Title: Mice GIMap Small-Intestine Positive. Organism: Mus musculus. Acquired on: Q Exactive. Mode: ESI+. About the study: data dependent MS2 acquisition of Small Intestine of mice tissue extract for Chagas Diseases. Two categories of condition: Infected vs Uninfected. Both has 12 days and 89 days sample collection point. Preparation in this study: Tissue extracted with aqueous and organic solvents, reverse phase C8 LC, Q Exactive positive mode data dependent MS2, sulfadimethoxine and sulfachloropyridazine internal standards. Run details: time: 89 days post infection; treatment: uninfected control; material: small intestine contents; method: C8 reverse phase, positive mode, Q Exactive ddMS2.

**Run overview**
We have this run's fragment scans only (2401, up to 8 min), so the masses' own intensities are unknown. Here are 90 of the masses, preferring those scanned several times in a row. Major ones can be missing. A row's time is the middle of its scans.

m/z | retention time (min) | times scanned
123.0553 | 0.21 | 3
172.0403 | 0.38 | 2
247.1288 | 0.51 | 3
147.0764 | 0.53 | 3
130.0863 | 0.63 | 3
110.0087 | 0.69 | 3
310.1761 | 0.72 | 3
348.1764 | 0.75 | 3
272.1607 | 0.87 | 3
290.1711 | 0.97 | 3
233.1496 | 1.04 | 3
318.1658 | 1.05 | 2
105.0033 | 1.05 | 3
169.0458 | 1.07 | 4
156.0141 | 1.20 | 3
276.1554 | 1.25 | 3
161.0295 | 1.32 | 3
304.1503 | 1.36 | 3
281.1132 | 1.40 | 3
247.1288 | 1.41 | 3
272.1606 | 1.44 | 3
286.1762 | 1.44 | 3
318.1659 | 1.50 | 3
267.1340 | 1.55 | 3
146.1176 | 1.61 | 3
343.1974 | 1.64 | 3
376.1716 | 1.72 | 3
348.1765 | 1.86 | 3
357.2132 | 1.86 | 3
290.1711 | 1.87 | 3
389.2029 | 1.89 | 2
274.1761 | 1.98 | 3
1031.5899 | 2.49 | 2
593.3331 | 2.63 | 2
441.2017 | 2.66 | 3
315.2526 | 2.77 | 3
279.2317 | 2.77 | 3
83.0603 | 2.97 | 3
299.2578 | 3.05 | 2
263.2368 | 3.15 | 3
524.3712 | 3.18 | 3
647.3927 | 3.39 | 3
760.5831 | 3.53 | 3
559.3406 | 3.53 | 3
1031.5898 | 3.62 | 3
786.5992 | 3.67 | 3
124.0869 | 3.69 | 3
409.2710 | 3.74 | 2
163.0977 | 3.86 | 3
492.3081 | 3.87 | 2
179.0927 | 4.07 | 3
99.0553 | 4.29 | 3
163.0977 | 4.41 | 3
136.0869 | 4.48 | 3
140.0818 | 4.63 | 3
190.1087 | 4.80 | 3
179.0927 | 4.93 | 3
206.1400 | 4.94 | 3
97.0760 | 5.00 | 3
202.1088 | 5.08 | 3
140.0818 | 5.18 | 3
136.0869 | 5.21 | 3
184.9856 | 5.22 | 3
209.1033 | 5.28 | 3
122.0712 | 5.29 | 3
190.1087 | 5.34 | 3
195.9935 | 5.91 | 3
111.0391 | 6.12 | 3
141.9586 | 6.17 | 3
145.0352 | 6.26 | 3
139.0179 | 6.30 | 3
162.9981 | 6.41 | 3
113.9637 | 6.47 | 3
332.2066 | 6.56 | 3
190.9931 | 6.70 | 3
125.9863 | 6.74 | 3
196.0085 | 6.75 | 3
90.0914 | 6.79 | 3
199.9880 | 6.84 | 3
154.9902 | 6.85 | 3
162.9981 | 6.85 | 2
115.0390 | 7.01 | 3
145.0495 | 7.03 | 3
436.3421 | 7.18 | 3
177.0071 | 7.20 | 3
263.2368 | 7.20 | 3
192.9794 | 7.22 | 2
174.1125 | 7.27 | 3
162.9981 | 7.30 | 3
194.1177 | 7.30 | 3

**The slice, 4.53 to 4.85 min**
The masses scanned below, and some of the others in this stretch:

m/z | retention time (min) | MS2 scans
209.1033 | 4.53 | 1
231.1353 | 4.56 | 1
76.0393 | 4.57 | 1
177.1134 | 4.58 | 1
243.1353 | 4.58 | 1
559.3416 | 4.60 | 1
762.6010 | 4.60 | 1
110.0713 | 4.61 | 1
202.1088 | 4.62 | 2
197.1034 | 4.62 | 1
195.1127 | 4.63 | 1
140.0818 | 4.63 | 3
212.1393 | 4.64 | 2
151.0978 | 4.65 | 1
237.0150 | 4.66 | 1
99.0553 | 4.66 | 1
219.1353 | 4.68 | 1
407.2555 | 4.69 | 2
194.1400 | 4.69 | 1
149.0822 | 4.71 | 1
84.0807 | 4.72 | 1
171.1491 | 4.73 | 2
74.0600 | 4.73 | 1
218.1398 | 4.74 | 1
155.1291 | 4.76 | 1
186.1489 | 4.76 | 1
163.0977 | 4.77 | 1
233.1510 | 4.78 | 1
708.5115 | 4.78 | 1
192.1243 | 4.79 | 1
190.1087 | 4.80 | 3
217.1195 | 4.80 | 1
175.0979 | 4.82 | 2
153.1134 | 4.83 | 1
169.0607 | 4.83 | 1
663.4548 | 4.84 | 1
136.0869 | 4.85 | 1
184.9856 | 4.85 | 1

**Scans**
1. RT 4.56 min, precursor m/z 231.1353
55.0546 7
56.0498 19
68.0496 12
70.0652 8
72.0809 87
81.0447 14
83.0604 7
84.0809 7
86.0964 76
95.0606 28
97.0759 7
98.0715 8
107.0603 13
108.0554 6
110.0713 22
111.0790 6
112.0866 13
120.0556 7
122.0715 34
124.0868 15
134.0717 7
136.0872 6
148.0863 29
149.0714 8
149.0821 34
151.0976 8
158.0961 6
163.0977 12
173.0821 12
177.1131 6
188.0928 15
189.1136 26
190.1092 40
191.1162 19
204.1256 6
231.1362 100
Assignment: Ion formula probably C11H15N6+. A better scan would help confirm this. Confidence 0.70.
Peak formulas, by exact mass:
  55.0546 = C4H7+
  56.0498 = C3H6N+
  68.0496 = C4H6N+
  70.0652 = C4H8N+
  72.0809 = C4H10N+
  81.0447 = C4H5N2+
  83.0604 = C4H7N2+
  84.0809 = C5H10N+
  86.0964 = C5H12N+
  95.0606 = C5H7N2+
  97.0759 = C5H9N2+
  98.0715 = C4H8N3+
  107.0603 = C6H7N2+
  108.0554 = C5H6N3+
  110.0713 = C5H8N3+
  112.0866 = C5H10N3+
  120.0556 = C6H6N3+
  122.0715 = C6H8N3+
  124.0868 = C6H10N3+
  134.0717 = C7H8N3+ (C4H7N3 lost)
  136.0872 = C7H10N3+ (C4H5N3 lost)
  148.0863 = C8H10N3+ (C3H5N3 lost)
  149.0821 = C7H9N4+ (C4H6N2 lost)
  151.0976 = C7H11N4+ (C4H4N2 lost)
  163.0977 = C8H11N4+ (C3H4N2 lost)
  173.0821 = C9H9N4+ (C2H6N2 lost)
  188.0928 = C9H10N5+ (C2H5N lost)
  189.1136 = C10H13N4+ (CH2N2 lost)
  190.1092 = C9H12N5+ (C2H3N lost)
  191.1162 = C9H13N5+•
  231.1362 = C11H15N6+ (precursor)

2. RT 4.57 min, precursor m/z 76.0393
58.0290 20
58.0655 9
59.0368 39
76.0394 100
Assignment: Likely formula C2H5NO2 ([M+H]+, ion C2H6NO2+). Confidence 0.99.
Possible structures for C2H5NO2 [M+H]+ (probability):
  aci-nitroethane, CC=[N+]([O-])O, p=22%
  Acetohydroxamic acid, CC(=O)NO, p=11%
  N-hydroxy-N-methylformamide, CN(O)C=O, p=4%
  N-methoxymethanimine oxide, C=[N+]([O-])OC, p=3%
  other, p=60%
Peak formulas, by exact mass:
  58.0290 = C2H4NO+ (H2O lost)
  76.0394 = C2H6NO2+ (precursor)

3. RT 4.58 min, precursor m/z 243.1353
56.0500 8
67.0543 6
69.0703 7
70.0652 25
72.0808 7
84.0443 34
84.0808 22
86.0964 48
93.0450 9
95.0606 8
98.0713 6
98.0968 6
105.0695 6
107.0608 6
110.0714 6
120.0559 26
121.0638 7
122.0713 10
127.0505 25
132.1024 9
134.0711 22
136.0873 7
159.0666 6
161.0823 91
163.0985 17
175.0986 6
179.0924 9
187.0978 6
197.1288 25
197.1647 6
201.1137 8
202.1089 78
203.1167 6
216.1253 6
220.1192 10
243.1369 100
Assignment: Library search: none. Candidate ion formulas, none certain: C12H15N6+ 0.80. Under C12H15N6+: peaks explained: 216.1253 C11H14N5+, 202.1089 C10H12N5+, 201.1137 C11H13N4+, 187.0978 C10H11N4+, 175.0986 C9H11N4+, 163.0985 C8H11N4+, 161.0823 C8H9N4+, 159.0666 C8H7N4+, 136.0873 C7H10N3+, 134.0711 C7H8N3+, 122.0713 C6H8N3+, 120.0559 C6H6N3+, 110.0714 C5H8N3+, 107.0608 C6H7N2+, 105.0695 C8H9+, 98.0968 C6H12N+, 98.0713 C4H8N3+, 95.0606 C5H7N2+, 93.0450 C5H5N2+, 84.0808 C5H10N+, 72.0808 C4H10N+, 70.0652 C4H8N+, 69.0703 C5H9+, 67.0543 C5H7+, 56.0500 C3H6N+.

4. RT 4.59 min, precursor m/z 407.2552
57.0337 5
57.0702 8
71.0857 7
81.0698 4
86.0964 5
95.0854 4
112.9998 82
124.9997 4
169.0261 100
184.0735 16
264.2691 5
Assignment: Likely formula C20H39O6P ([M+H]+, ion C20H40O6P+). Confidence 0.81. Class: Glycerophospholipids.
Possible structures (probability):
  CCCCCCCCCCCCCCCC(=O)OCC1COP(=O)(OC)O1 as [M+H]+ (in silico), p=16%
  CCCCCCCCCCCCCCCC(=O)OCC(O)COP(=O)(O)OC as [M+H-H2O]+, p=9%
  other, p=75%
Peak formulas, by exact mass:
  57.0337 = C3H5O+
  57.0702 = C4H9+
  71.0857 = C5H11+
  81.0698 = C6H9+
  95.0854 = C7H11+
  112.9998 = CH6O4P+
  124.9997 = C2H6O4P+
  169.0261 = C4H10O5P+

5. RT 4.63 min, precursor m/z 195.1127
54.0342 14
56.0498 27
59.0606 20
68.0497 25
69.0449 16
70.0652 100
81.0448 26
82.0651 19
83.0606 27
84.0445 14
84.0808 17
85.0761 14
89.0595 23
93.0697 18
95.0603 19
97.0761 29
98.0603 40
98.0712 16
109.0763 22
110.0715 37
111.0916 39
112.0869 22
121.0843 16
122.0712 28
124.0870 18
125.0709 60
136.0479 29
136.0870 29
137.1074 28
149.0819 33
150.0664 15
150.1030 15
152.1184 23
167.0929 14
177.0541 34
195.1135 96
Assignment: Likely formula C10H14N2O2 ([M+H]+, ion C10H15N2O2+). Confidence 0.77.
Possible structures for C10H14N2O2 [M+H]+ (probability):
  O=C1C2CCCN2C(=O)C2CCCN12, p=23%
  other, p=77%
Peak formulas, by exact mass:
  54.0342 = C3H4N+
  56.0498 = C3H6N+
  59.0606 = C2H7N2+
  68.0497 = C4H6N+
  69.0449 = C3H5N2+
  70.0652 = C4H8N+
  81.0448 = C4H5N2+
  82.0651 = C5H8N+
  83.0606 = C4H7N2+
  84.0445 = C4H6NO+
  84.0808 = C5H10N+
  85.0761 = C4H9N2+
  93.0697 = C7H9+
  95.0603 = C5H7N2+
  97.0761 = C5H9N2+ (C5H6O2 lost)
  98.0603 = C5H8NO+ (C5H7NO lost)
  109.0763 = C6H9N2+ (C4H6O2 lost)
  111.0916 = C6H11N2+ (C4H4O2 lost)
  125.0709 = C6H9N2O+ (C4H6O lost)
  137.1074 = C8H13N2+ (C2H2O2 lost)
  195.1135 = C10H15N2O2+ (precursor)

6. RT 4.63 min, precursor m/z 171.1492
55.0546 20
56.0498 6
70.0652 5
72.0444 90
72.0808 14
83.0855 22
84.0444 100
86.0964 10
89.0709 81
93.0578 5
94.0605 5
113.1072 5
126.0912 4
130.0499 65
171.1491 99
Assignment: Ion formula probably C9H19N2O+. Confidence 0.57.
Peak formulas, by exact mass:
  55.0546 = C4H7+
  56.0498 = C3H6N+
  70.0652 = C4H8N+
  72.0444 = C3H6NO+ (C6H13N lost)
  72.0808 = C4H10N+ (C5H9NO lost)
  83.0855 = C6H11+ (C3H8N2O lost)
  84.0444 = C4H6NO+ (C5H13N lost)
  86.0964 = C5H12N+ (C4H7NO lost)
  89.0709 = C3H9N2O+ (C6H10 lost)
  113.1072 = C6H13N2+ (C3H6O lost)
  126.0912 = C7H12NO+ (C2H7N lost)
  171.1491 = C9H19N2O+ (precursor)

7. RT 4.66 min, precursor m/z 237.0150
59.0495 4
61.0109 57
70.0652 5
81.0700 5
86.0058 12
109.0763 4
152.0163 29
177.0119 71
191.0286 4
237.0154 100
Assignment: Tentatively 2-(4,5-dihydro-1,3-thiazol-2-yl)-1,3-benzothiazol-6-ol, Oc1ccc2nc(C3=NCCS3)sc2c1 (C10H8N2OS2, [M+H]+). Confidence 0.52.
Possible structures for C10H8N2OS2 [M+H]+ (probability):
  2-(4,5-dihydro-1,3-thiazol-2-yl)-1,3-benzothiazol-6-ol, Oc1ccc2nc(C3=NCCS3)sc2c1, p=52%
  other, p=48%
Peak formulas, by exact mass:
  61.0109 = C2H5S+
  86.0058 = C3H4NS+
  152.0163 = C7H6NOS+ (C3H3NS lost)
  177.0119 = C8H5N2OS+ (C2H4S lost)
  237.0154 = C10H9N2OS2+ (precursor)

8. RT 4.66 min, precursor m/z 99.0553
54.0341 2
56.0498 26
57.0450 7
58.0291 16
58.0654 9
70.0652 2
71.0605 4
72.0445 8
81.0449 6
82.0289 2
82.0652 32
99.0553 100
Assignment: The ion is C4H7N2O+. Confidence 1.00.
Peak formulas, by exact mass:
  54.0341 = C3H4N+ (CH3NO lost)
  56.0498 = C3H6N+ (HNCO lost)
  57.0450 = C2H5N2+ (C2H2O lost)
  58.0291 = C2H4NO+ (C2H3N lost)
  71.0605 = C3H7N2+ (CO lost)
  72.0445 = C3H6NO+ (HCN lost)
  81.0449 = C4H5N2+ (H2O lost)
  82.0289 = C4H4NO+ (NH3 lost)
  99.0553 = C4H7N2O+ (precursor)

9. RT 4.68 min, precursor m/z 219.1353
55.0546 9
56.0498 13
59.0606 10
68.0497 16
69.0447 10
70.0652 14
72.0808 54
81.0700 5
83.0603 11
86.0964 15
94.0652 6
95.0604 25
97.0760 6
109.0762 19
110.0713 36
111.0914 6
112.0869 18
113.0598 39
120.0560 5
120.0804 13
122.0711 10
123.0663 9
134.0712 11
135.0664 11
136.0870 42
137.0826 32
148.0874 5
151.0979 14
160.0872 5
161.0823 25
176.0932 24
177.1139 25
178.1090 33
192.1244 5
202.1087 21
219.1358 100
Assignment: Ion formula probably C10H15N6+. Confidence 0.57.
Peak formulas, by exact mass:
  55.0546 = C4H7+
  56.0498 = C3H6N+
  59.0606 = C2H7N2+
  68.0497 = C4H6N+
  69.0447 = C3H5N2+
  70.0652 = C4H8N+
  72.0808 = C4H10N+
  81.0700 = C6H9+
  83.0603 = C4H7N2+
  86.0964 = C5H12N+
  94.0652 = C6H8N+
  95.0604 = C5H7N2+
  97.0760 = C5H9N2+
  109.0762 = C6H9N2+
  110.0713 = C5H8N3+
  111.0914 = C6H11N2+
  112.0869 = C5H10N3+
  120.0560 = C6H6N3+ (C4H9N3 lost)
  122.0711 = C6H8N3+ (C4H7N3 lost)
  123.0663 = C5H7N4+ (C5H8N2 lost)
  134.0712 = C7H8N3+ (C3H7N3 lost)
  135.0664 = C6H7N4+ (C4H8N2 lost)
  136.0870 = C7H10N3+ (C3H5N3 lost)
  137.0826 = C6H9N4+ (C4H6N2 lost)
  148.0874 = C8H10N3+ (C2H5N3 lost)
  151.0979 = C7H11N4+ (C3H4N2 lost)
  160.0872 = C9H10N3+ (CH5N3 lost)
  161.0823 = C8H9N4+ (C2H6N2 lost)
  176.0932 = C8H10N5+ (C2H5N lost)
  178.1090 = C8H12N5+ (C2H3N lost)
  192.1244 = C9H14N5+ (HCN lost)
  202.1087 = C10H12N5+ (NH3 lost)
  219.1358 = C10H15N6+ (precursor)

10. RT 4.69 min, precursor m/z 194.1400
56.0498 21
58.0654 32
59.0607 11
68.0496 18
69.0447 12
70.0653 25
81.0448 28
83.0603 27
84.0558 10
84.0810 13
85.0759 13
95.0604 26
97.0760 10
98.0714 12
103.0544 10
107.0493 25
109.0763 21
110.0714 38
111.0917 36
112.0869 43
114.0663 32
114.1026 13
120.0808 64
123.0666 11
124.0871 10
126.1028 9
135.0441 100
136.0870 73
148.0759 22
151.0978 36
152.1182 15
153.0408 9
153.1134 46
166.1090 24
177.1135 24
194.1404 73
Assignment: Ion formula probably C9H16N5+. Confidence 0.83.
Peak formulas, by exact mass:
  56.0498 = C3H6N+
  58.0654 = C3H8N+
  59.0607 = C2H7N2+
  68.0496 = C4H6N+
  69.0447 = C3H5N2+
  70.0653 = C4H8N+
  81.0448 = C4H5N2+
  83.0603 = C4H7N2+
  84.0558 = C3H6N3+
  84.0810 = C5H10N+
  85.0759 = C4H9N2+
  95.0604 = C5H7N2+ (C4H9N3 lost)
  97.0760 = C5H9N2+ (C4H7N3 lost)
  98.0714 = C4H8N3+ (C5H8N2 lost)
  109.0763 = C6H9N2+ (C3H7N3 lost)
  110.0714 = C5H8N3+ (C4H8N2 lost)
  111.0917 = C6H11N2+ (C3H5N3 lost)
  112.0869 = C5H10N3+ (C4H6N2 lost)
  114.1026 = C5H12N3+ (C4H4N2 lost)
  123.0666 = C5H7N4+ (C4H9N lost)
  124.0871 = C6H10N3+ (C3H6N2 lost)
  126.1028 = C6H12N3+ (C3H4N2 lost)
  136.0870 = C7H10N3+ (C2H6N2 lost)
  151.0978 = C7H11N4+ (C2H5N lost)
  152.1182 = C8H14N3+ (CH2N2 lost)
  153.1134 = C7H13N4+ (C2H3N lost)
  166.1090 = C7H12N5+ (C2H4 lost)
  194.1404 = C9H16N5+ (precursor)

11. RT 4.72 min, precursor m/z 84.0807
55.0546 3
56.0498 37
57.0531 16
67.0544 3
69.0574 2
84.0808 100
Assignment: Likely formula C5H9N ([M+H]+, ion C5H10N+). Confidence 0.74.
Peak formulas, by exact mass:
  55.0546 = C4H7+ (CH3N lost)
  56.0498 = C3H6N+ (C2H4 lost)
  67.0544 = C5H7+ (NH3 lost)
  84.0808 = C5H10N+ (precursor)

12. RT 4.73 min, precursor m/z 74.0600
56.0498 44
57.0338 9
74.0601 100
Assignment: Tentatively Aminoacetone, CC(=O)CN (C3H7NO, [M+H]+). Confidence 0.52.
Possible structures for C3H7NO [M+H]+ (probability):
  Aminoacetone, CC(=O)CN, p=52%
  other, p=48%
Peak formulas, by exact mass:
  56.0498 = C3H6N+ (H2O lost)
  57.0338 = C3H5O+ (NH3 lost)
  74.0601 = C3H8NO+ (precursor)

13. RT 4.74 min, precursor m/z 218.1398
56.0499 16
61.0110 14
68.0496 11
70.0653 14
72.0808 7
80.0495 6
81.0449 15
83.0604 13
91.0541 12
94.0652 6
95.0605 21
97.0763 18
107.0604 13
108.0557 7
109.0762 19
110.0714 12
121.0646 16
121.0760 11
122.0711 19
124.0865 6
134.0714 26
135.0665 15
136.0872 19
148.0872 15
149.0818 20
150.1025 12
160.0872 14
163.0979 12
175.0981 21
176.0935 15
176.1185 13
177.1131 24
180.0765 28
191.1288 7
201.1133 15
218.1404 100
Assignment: The ion is C11H16N5+. A better scan would help confirm this. Confidence 0.93.
Peak formulas, by exact mass:
  56.0499 = C3H6N+
  68.0496 = C4H6N+
  70.0653 = C4H8N+
  72.0808 = C4H10N+
  80.0495 = C5H6N+
  81.0449 = C4H5N2+
  83.0604 = C4H7N2+
  91.0541 = C7H7+
  94.0652 = C6H8N+
  95.0605 = C5H7N2+
  97.0763 = C5H9N2+
  107.0604 = C6H7N2+
  108.0557 = C5H6N3+
  109.0762 = C6H9N2+
  110.0714 = C5H8N3+
  121.0760 = C7H9N2+ (C4H7N3 lost)
  122.0711 = C6H8N3+ (C5H8N2 lost)
  124.0865 = C6H10N3+ (C5H6N2 lost)
  134.0714 = C7H8N3+ (C4H8N2 lost)
  135.0665 = C6H7N4+ (C5H9N lost)
  136.0872 = C7H10N3+ (C4H6N2 lost)
  148.0872 = C8H10N3+ (C3H6N2 lost)
  149.0818 = C7H9N4+ (C4H7N lost)
  150.1025 = C8H12N3+ (C3H4N2 lost)
  160.0872 = C9H10N3+ (C2H6N2 lost)
  163.0979 = C8H11N4+ (C3H5N lost)
  175.0981 = C9H11N4+ (C2H5N lost)
  176.0935 = C8H10N5+ (C3H6 lost)
  176.1185 = C10H14N3+ (CH2N2 lost)
  191.1288 = C10H15N4+ (HCN lost)
  201.1133 = C11H13N4+ (NH3 lost)
  218.1404 = C11H16N5+ (precursor)

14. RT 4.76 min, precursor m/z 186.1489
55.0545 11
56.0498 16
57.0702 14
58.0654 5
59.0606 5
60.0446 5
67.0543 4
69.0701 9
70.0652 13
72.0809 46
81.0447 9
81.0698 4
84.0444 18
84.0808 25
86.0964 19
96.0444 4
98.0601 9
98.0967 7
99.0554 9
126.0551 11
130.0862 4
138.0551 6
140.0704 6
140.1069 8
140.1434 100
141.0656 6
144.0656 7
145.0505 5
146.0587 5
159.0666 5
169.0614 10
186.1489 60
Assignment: Likely formula C10H19NO2 ([M+H]+, ion C10H20NO2+). Confidence 0.82.
Possible structures for C10H19NO2 [M+H]+ (probability):
  3-methyl-2-(pent-4-enylamino)butanoic acid, C=CCCCNC(C(=O)O)C(C)C, p=6%
  2-(cyclopentylamino)-3-methylbutanoic acid, CC(C)C(NC1CCCC1)C(=O)O, p=5%
  3-methyl-2-(3-methylbut-2-enylamino)butanoic acid, CC(C)=CCNC(C(=O)O)C(C)C, p=4%
  other, p=85%
Peak formulas, by exact mass:
  55.0545 = C4H7+
  56.0498 = C3H6N+
  57.0702 = C4H9+
  58.0654 = C3H8N+
  60.0446 = C2H6NO+
  67.0543 = C5H7+
  69.0701 = C5H9+
  70.0652 = C4H8N+
  72.0809 = C4H10N+
  81.0698 = C6H9+
  84.0444 = C4H6NO+
  84.0808 = C5H10N+
  86.0964 = C5H12N+
  96.0444 = C5H6NO+
  98.0601 = C5H8NO+ (C5H12O lost)
  98.0967 = C6H12N+ (C4H8O2 lost)
  130.0862 = C6H12NO2+ (C4H8 lost)
  140.1069 = C8H14NO+ (C2H6O lost)
  140.1434 = C9H18N+ (CH2O2 lost)
  186.1489 = C10H20NO2+ (precursor)

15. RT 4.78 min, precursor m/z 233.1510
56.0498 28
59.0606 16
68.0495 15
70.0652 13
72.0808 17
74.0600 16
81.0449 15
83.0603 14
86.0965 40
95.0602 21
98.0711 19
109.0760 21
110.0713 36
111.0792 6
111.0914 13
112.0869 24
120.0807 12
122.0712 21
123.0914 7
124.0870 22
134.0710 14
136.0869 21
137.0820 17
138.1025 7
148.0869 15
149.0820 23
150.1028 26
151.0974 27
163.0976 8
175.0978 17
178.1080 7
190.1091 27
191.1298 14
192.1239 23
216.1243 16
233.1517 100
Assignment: Ion formula probably C11H17N6+. A better scan would help confirm this. Confidence 0.69.
Peak formulas, by exact mass:
  56.0498 = C3H6N+
  59.0606 = C2H7N2+
  68.0495 = C4H6N+
  70.0652 = C4H8N+
  72.0808 = C4H10N+
  81.0449 = C4H5N2+
  83.0603 = C4H7N2+
  86.0965 = C5H12N+
  95.0602 = C5H7N2+
  98.0711 = C4H8N3+
  109.0760 = C6H9N2+
  110.0713 = C5H8N3+
  111.0914 = C6H11N2+
  112.0869 = C5H10N3+
  120.0807 = C8H10N+
  122.0712 = C6H8N3+
  123.0914 = C7H11N2+
  124.0870 = C6H10N3+
  134.0710 = C7H8N3+ (C4H9N3 lost)
  136.0869 = C7H10N3+ (C4H7N3 lost)
  137.0820 = C6H9N4+ (C5H8N2 lost)
  138.1025 = C7H12N3+ (C4H5N3 lost)
  148.0869 = C8H10N3+ (C3H7N3 lost)
  149.0820 = C7H9N4+ (C4H8N2 lost)
  150.1028 = C8H12N3+ (C3H5N3 lost)
  151.0974 = C7H11N4+ (C4H6N2 lost)
  163.0976 = C8H11N4+ (C3H6N2 lost)
  175.0978 = C9H11N4+ (C2H6N2 lost)
  178.1080 = C8H12N5+ (C3H5N lost)
  190.1091 = C9H12N5+ (C2H5N lost)
  191.1298 = C10H15N4+ (CH2N2 lost)
  192.1239 = C9H14N5+ (C2H3N lost)
  216.1243 = C11H14N5+ (NH3 lost)
  233.1517 = C11H17N6+ (precursor)

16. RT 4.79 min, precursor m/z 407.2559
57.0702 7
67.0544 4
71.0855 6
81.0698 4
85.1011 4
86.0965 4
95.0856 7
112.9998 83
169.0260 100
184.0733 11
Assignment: Likely formula C20H39O6P ([M+H]+, ion C20H40O6P+). Confidence 0.81.
Possible structures (probability):
  CCCCCCCCCCCCCCCC(=O)OCC1COP(=O)(OC)O1 as [M+H]+ (in silico), p=16%
  CCCCCCCCCCCCCCCC(=O)OCC(O)COP(=O)(O)OC as [M+H-H2O]+, p=9%
  other, p=75%
Peak formulas, by exact mass:
  57.0702 = C4H9+
  67.0544 = C5H7+
  71.0855 = C5H11+
  81.0698 = C6H9+
  85.1011 = C6H13+
  95.0856 = C7H11+
  112.9998 = CH6O4P+
  169.0260 = C4H10O5P+

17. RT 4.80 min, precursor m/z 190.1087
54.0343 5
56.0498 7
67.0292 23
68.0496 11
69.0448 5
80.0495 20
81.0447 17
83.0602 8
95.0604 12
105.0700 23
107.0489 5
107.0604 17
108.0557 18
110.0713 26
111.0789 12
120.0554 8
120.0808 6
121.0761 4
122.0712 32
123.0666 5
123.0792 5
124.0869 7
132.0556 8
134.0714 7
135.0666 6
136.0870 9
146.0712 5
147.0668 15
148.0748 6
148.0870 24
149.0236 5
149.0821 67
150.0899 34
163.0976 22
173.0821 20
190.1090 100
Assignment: The ion is C9H12N5+. A better scan would help confirm this. Confidence 0.97.
Peak formulas, by exact mass:
  54.0343 = C3H4N+
  56.0498 = C3H6N+
  67.0292 = C3H3N2+
  68.0496 = C4H6N+
  69.0448 = C3H5N2+
  80.0495 = C5H6N+
  81.0447 = C4H5N2+
  83.0602 = C4H7N2+
  95.0604 = C5H7N2+ (C4H5N3 lost)
  107.0604 = C6H7N2+ (C3H5N3 lost)
  108.0557 = C5H6N3+ (C4H6N2 lost)
  110.0713 = C5H8N3+ (C4H4N2 lost)
  120.0554 = C6H6N3+ (C3H6N2 lost)
  121.0761 = C7H9N2+ (C2H3N3 lost)
  122.0712 = C6H8N3+ (C3H4N2 lost)
  123.0666 = C5H7N4+ (C4H5N lost)
  124.0869 = C6H10N3+ (C3H2N2 lost)
  132.0556 = C7H6N3+ (C2H6N2 lost)
  134.0714 = C7H8N3+ (C2H4N2 lost)
  135.0666 = C6H7N4+ (C3H5N lost)
  136.0870 = C7H10N3+ (C2H2N2 lost)
  146.0712 = C8H8N3+ (CH4N2 lost)
  147.0668 = C7H7N4+ (C2H5N lost)
  148.0870 = C8H10N3+ (CH2N2 lost)
  149.0821 = C7H9N4+ (C2H3N lost)
  150.0899 = C7H10N4+•
  163.0976 = C8H11N4+ (HCN lost)
  173.0821 = C9H9N4+ (NH3 lost)
  190.1090 = C9H12N5+ (precursor)

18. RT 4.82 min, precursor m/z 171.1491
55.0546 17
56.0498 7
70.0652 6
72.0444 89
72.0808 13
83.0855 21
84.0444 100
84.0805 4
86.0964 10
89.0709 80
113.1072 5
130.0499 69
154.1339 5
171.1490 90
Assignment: Ion formula probably C9H19N2O+. Confidence 0.57.
Peak formulas, by exact mass:
  55.0546 = C4H7+
  56.0498 = C3H6N+
  70.0652 = C4H8N+
  72.0444 = C3H6NO+ (C6H13N lost)
  72.0808 = C4H10N+ (C5H9NO lost)
  83.0855 = C6H11+ (C3H8N2O lost)
  84.0444 = C4H6NO+ (C5H13N lost)
  84.0805 = C5H10N+ (C4H9NO lost)
  86.0964 = C5H12N+ (C4H7NO lost)
  89.0709 = C3H9N2O+ (C6H10 lost)
  113.1072 = C6H13N2+ (C3H6O lost)
  171.1490 = C9H19N2O+ (precursor)

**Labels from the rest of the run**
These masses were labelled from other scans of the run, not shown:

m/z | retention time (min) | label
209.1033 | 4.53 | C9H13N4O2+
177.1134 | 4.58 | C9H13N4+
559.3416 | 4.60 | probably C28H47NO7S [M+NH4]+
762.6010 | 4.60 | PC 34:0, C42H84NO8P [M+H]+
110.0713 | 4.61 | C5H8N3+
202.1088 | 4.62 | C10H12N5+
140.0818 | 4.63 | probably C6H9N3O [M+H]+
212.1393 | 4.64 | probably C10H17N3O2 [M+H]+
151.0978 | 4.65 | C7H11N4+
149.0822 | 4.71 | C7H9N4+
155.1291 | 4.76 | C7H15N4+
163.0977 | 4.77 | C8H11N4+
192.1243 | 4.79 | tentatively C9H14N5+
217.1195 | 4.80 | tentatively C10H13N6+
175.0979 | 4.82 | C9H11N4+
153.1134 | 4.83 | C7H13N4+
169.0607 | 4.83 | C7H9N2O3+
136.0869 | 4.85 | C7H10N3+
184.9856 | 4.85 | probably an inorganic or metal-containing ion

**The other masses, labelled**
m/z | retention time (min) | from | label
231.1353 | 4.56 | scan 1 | tentatively C11H15N6+
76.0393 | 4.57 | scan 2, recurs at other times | probably C2H5NO2 [M+H]+ (perhaps background, or a peak's tail)
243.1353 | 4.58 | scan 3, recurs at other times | no label (perhaps background, or a peak's tail)
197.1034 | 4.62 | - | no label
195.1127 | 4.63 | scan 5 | probably C10H14N2O2 [M+H]+
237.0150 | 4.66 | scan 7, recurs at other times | tentatively 2-(4,5-dihydro-1,3-thiazol-2-yl)-1,3-benzothiazol-6-ol, C10H8N2OS2 [M+H]+ (perhaps background, or a peak's tail)
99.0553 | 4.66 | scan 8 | C4H7N2O+
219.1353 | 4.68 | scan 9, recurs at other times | tentatively C10H15N6+ (perhaps background, or a peak's tail)
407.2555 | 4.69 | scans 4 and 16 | probably C20H39O6P [M+H]+
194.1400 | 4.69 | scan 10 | tentatively C9H16N5+
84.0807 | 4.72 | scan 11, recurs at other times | probably C5H9N [M+H]+ (perhaps background, or a peak's tail)
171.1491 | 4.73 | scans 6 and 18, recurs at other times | tentatively C9H19N2O+ (perhaps background, or a peak's tail)
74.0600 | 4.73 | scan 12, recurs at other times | tentatively Aminoacetone, C3H7NO [M+H]+ (perhaps background, or a peak's tail)
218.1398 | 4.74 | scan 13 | probably C11H16N5+
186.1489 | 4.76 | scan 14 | probably C10H19NO2 [M+H]+
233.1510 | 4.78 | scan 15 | tentatively C11H17N6+
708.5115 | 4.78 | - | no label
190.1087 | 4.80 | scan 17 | probably C9H12N5+
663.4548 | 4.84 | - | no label